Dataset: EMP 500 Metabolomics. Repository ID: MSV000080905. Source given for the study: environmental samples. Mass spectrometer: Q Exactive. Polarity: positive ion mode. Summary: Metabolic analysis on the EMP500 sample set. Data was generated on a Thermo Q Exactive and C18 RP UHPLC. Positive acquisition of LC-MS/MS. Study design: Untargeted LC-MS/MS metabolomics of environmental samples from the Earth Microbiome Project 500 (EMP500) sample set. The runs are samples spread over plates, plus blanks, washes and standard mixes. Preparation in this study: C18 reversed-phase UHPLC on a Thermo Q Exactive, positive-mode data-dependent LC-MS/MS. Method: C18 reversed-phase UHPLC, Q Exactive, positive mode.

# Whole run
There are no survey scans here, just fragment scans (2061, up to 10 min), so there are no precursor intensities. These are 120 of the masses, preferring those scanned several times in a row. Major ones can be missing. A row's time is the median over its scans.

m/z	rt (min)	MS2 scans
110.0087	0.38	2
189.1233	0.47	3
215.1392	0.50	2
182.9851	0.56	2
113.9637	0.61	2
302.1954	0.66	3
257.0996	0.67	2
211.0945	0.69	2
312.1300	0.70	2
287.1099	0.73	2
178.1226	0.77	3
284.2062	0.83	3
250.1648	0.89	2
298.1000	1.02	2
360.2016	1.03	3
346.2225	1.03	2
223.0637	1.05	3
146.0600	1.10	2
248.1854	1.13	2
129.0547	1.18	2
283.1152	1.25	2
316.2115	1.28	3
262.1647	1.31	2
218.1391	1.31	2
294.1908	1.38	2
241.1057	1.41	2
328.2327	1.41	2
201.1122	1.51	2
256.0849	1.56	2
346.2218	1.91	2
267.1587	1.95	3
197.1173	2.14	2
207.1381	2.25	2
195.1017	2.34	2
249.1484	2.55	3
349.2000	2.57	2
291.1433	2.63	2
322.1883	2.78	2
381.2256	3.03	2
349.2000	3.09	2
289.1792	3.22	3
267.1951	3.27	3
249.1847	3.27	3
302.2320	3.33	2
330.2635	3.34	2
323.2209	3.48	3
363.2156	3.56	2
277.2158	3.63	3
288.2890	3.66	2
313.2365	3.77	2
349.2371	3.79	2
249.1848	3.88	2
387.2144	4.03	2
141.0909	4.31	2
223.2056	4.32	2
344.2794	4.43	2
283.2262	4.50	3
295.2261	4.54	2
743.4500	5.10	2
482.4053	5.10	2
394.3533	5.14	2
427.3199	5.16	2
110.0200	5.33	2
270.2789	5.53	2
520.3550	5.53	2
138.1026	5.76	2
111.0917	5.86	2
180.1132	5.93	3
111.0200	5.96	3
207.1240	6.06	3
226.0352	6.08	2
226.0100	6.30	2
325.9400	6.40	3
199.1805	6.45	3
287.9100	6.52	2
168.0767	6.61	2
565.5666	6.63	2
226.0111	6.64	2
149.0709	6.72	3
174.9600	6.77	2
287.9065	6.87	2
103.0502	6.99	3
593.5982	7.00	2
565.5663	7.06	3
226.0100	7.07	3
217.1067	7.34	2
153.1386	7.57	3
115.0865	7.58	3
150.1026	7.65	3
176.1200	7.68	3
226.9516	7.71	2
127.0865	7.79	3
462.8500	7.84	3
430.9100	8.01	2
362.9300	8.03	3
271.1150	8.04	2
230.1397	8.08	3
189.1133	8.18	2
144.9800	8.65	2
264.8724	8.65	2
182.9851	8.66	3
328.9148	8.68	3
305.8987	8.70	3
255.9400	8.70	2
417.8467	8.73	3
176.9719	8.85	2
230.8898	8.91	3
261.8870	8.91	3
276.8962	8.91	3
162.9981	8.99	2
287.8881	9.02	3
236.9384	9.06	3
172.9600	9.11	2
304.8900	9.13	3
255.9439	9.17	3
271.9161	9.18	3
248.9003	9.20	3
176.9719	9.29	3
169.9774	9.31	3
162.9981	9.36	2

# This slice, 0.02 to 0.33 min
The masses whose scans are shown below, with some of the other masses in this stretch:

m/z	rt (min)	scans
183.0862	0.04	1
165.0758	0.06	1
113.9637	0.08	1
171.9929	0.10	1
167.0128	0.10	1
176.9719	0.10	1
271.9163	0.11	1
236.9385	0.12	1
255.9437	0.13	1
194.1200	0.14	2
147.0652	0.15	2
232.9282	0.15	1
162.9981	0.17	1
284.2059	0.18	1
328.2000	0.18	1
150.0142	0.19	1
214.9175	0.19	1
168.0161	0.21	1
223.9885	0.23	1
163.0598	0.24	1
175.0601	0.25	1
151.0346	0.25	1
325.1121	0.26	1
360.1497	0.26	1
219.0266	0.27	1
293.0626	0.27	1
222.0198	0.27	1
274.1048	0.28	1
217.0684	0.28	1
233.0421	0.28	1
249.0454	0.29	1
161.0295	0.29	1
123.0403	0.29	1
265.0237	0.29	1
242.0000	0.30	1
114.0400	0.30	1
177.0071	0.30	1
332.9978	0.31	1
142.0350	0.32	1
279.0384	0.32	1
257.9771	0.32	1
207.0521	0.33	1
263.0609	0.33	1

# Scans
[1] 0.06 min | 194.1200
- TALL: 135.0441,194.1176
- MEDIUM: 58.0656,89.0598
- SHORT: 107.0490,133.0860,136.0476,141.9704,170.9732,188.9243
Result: Likely formula C11H15NO2 ([M+H]+, ion C11H16NO2+). Confidence 0.84.
Ranked candidates for C11H15NO2 [M+H]+:
- Butyl 4-aminobenzoate, CCCCOC(=O)c1ccc(N)cc1 20%
- pentyl pyridine-4-carboxylate, CCCCCOC(=O)c1ccncc1 4%
- none of these 76%

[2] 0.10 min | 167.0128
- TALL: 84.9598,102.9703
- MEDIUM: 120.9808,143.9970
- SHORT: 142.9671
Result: Likely inorganic or metal-containing ion. Confidence 0.80.

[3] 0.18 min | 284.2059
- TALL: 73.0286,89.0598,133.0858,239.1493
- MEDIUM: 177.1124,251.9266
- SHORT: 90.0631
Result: Assigned ions: 239.1493 C10H23O6+, 133.0858 C6H13O3+, 89.0598 C4H9O2+. Likely formula C12H26O6 ([M+NH4]+, ion C12H30NO6+). Confidence 0.92.
Ranked candidates for C12H26O6 [M+NH4]+:
- 3,6,9,12,15-Pentaoxaheptadecan-1-ol, CCOCCOCCOCCOCCOCCO 54%
- none of these 46%

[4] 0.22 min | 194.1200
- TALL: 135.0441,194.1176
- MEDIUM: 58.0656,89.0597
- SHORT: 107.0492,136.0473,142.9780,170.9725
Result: Likely formula C11H15NO2 ([M+H]+, ion C11H16NO2+). Confidence 0.84.
Ranked candidates for C11H15NO2 [M+H]+:
- Butyl 4-aminobenzoate, CCCCOC(=O)c1ccc(N)cc1 20%
- pentyl pyridine-4-carboxylate, CCCCCOC(=O)c1ccncc1 4%
- none of these 76%

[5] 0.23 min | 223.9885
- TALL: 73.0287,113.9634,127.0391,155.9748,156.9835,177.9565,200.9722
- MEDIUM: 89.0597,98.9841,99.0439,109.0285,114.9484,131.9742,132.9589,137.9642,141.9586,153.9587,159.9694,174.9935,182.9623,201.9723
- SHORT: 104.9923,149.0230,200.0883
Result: Likely inorganic or metal-containing ion. Confidence 0.80.

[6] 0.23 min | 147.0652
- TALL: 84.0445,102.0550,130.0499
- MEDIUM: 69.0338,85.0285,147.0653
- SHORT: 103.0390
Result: Composition C6H11O4+; not identified further. A better scan would help confirm this. Much of the strong signal is not assigned to this ion.

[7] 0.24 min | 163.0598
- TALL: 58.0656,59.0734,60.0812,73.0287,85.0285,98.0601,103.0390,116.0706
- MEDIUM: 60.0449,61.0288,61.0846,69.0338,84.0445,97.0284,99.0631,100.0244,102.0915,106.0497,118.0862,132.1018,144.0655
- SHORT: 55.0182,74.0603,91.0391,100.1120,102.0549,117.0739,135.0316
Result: Ion formula probably C6H11O5+.

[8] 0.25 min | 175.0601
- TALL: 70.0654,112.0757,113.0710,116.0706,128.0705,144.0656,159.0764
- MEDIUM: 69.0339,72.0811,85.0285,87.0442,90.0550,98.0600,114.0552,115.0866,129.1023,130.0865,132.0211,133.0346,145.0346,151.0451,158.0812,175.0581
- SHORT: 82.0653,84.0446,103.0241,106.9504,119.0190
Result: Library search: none. No confident formula. Fragments with one fitting formula: 114.0552 C5H8NO2+, 87.0442 C4H7O2+, 85.0285 C4H5O2+, 70.0654 C4H8N+, 69.0339 C4H5O+.

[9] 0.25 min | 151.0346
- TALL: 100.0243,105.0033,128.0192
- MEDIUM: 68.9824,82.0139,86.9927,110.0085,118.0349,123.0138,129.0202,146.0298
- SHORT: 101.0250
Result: Reads as magnesium adduct ion (MgC5H7N2O2+). Confidence 0.79.

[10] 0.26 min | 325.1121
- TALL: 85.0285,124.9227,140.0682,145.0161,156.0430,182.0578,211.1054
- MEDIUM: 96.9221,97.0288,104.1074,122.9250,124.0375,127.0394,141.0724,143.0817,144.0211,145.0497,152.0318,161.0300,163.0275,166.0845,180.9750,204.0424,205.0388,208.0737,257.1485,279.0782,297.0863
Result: Assigned ions: 127.0394 C6H7O3+, 97.0288 C5H5O2+, 85.0285 C4H5O2+. Ion formula probably C12H21O10+. Much of the strong signal is not assigned to this ion.

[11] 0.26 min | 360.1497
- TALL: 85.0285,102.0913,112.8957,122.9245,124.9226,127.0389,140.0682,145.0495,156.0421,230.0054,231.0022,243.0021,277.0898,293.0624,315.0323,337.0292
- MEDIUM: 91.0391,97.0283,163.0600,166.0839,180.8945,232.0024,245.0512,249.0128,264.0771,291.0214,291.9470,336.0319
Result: Peaks explained: 145.0495 C6H9O4+, 127.0389 C6H7O3+, 85.0285 C4H5O2+. Ion formula probably C12H26NO11+. Much of the strong signal is not assigned to this ion.

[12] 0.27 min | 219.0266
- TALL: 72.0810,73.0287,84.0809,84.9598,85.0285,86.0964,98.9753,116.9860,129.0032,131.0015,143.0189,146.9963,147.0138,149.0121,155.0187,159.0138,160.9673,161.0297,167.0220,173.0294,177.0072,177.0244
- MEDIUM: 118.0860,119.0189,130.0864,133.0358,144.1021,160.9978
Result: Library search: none. No confident formula. Fragments with one fitting formula: 85.0285 C4H5O2+, 73.0287 C3H5O2+.

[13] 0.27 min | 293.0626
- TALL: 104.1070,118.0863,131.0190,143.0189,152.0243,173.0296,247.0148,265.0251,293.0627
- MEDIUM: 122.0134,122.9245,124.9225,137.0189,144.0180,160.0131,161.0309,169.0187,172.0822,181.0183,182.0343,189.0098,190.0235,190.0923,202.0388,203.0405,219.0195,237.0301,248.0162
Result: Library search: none. No confident formula. Fragments with one fitting formula: 118.0863 C5H12NO2+.

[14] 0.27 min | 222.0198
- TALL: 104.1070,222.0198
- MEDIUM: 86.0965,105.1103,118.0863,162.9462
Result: Ion formula probably C5H13KNO4S+. A better scan would help confirm this. Much of the strong signal is not assigned to this ion.

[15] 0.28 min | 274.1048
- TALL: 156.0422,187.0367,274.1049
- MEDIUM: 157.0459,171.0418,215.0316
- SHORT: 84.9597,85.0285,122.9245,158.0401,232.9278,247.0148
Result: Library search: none. Candidate ion formulas, none certain: C8H21NO7P+, score 0.16.

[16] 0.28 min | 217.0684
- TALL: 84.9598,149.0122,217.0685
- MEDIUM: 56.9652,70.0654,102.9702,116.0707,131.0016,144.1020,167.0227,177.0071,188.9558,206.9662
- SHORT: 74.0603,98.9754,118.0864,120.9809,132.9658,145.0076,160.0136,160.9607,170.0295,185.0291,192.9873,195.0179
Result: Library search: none. No confident formula. Fragments with one fitting formula: 74.0603 C3H8NO+, 70.0654 C4H8N+.

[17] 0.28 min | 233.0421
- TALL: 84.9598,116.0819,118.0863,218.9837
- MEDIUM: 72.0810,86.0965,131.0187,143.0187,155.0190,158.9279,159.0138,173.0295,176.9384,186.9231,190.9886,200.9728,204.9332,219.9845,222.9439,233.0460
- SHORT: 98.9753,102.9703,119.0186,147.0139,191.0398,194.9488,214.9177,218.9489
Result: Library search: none. No confident formula. Fragments with one fitting formula: 72.0810 C4H10N+.

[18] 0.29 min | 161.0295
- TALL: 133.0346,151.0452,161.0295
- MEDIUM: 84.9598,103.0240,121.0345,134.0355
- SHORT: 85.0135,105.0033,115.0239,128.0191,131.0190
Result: Reads as magnesium adduct ion (MgC4H9O5+). Confidence 0.94.

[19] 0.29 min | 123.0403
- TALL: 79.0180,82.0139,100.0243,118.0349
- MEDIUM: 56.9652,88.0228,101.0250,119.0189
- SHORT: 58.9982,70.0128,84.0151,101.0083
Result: Reads as magnesium adduct ion (MgC4H7N2O+). A better scan would help confirm this. Confidence 0.85.

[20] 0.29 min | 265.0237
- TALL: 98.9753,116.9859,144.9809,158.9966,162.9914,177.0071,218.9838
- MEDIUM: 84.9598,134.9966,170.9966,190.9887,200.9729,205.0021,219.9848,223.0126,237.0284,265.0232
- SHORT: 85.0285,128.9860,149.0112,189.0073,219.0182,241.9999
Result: Reads as calcium adduct ion (CaC8H12NO5Na+). Confidence 0.68.

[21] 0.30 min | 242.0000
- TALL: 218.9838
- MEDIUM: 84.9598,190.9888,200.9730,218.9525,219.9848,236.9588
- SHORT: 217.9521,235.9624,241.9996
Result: Likely inorganic or metal-containing ion. Confidence 0.80.

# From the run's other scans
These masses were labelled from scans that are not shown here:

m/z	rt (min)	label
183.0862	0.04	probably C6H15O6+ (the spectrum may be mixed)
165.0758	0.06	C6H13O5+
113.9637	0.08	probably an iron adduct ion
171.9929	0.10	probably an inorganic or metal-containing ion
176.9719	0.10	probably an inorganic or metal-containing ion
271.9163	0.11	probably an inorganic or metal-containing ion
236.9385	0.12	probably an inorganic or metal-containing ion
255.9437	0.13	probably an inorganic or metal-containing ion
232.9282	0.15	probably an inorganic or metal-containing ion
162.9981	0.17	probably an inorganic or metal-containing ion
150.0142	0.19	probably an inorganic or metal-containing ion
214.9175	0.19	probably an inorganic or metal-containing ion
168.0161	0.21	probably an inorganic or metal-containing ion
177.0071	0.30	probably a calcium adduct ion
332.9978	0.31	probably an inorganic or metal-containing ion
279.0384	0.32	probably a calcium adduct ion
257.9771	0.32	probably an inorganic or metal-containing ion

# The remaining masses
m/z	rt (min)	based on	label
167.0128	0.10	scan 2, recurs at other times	probably an inorganic or metal-containing ion (perhaps background, or a peak's tail)
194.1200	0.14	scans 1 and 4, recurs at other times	probably C11H15NO2 [M+H]+ (perhaps background, or a peak's tail)
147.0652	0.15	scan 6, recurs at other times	probably C6H11O4+ (the spectrum may be mixed) (perhaps background, or a peak's tail)
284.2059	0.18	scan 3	probably C12H26O6 [M+NH4]+
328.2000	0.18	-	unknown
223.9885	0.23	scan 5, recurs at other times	probably an inorganic or metal-containing ion (perhaps background, or a peak's tail)
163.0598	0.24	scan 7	tentatively C6H11O5+
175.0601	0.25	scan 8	unknown
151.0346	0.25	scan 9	probably a magnesium adduct ion
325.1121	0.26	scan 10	tentatively C12H21O10+ (the spectrum may be mixed)
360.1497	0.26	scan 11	tentatively C12H26NO11+ (the spectrum may be mixed)
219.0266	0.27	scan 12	unknown
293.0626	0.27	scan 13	unknown
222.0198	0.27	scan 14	tentatively C5H13KNO4S+ (the spectrum may be mixed)
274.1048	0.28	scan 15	unknown
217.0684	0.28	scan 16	unknown
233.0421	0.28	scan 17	unknown
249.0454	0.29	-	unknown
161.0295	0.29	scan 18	probably a magnesium adduct ion
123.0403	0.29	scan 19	probably a magnesium adduct ion
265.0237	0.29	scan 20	probably a calcium adduct ion
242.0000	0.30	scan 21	probably an inorganic or metal-containing ion
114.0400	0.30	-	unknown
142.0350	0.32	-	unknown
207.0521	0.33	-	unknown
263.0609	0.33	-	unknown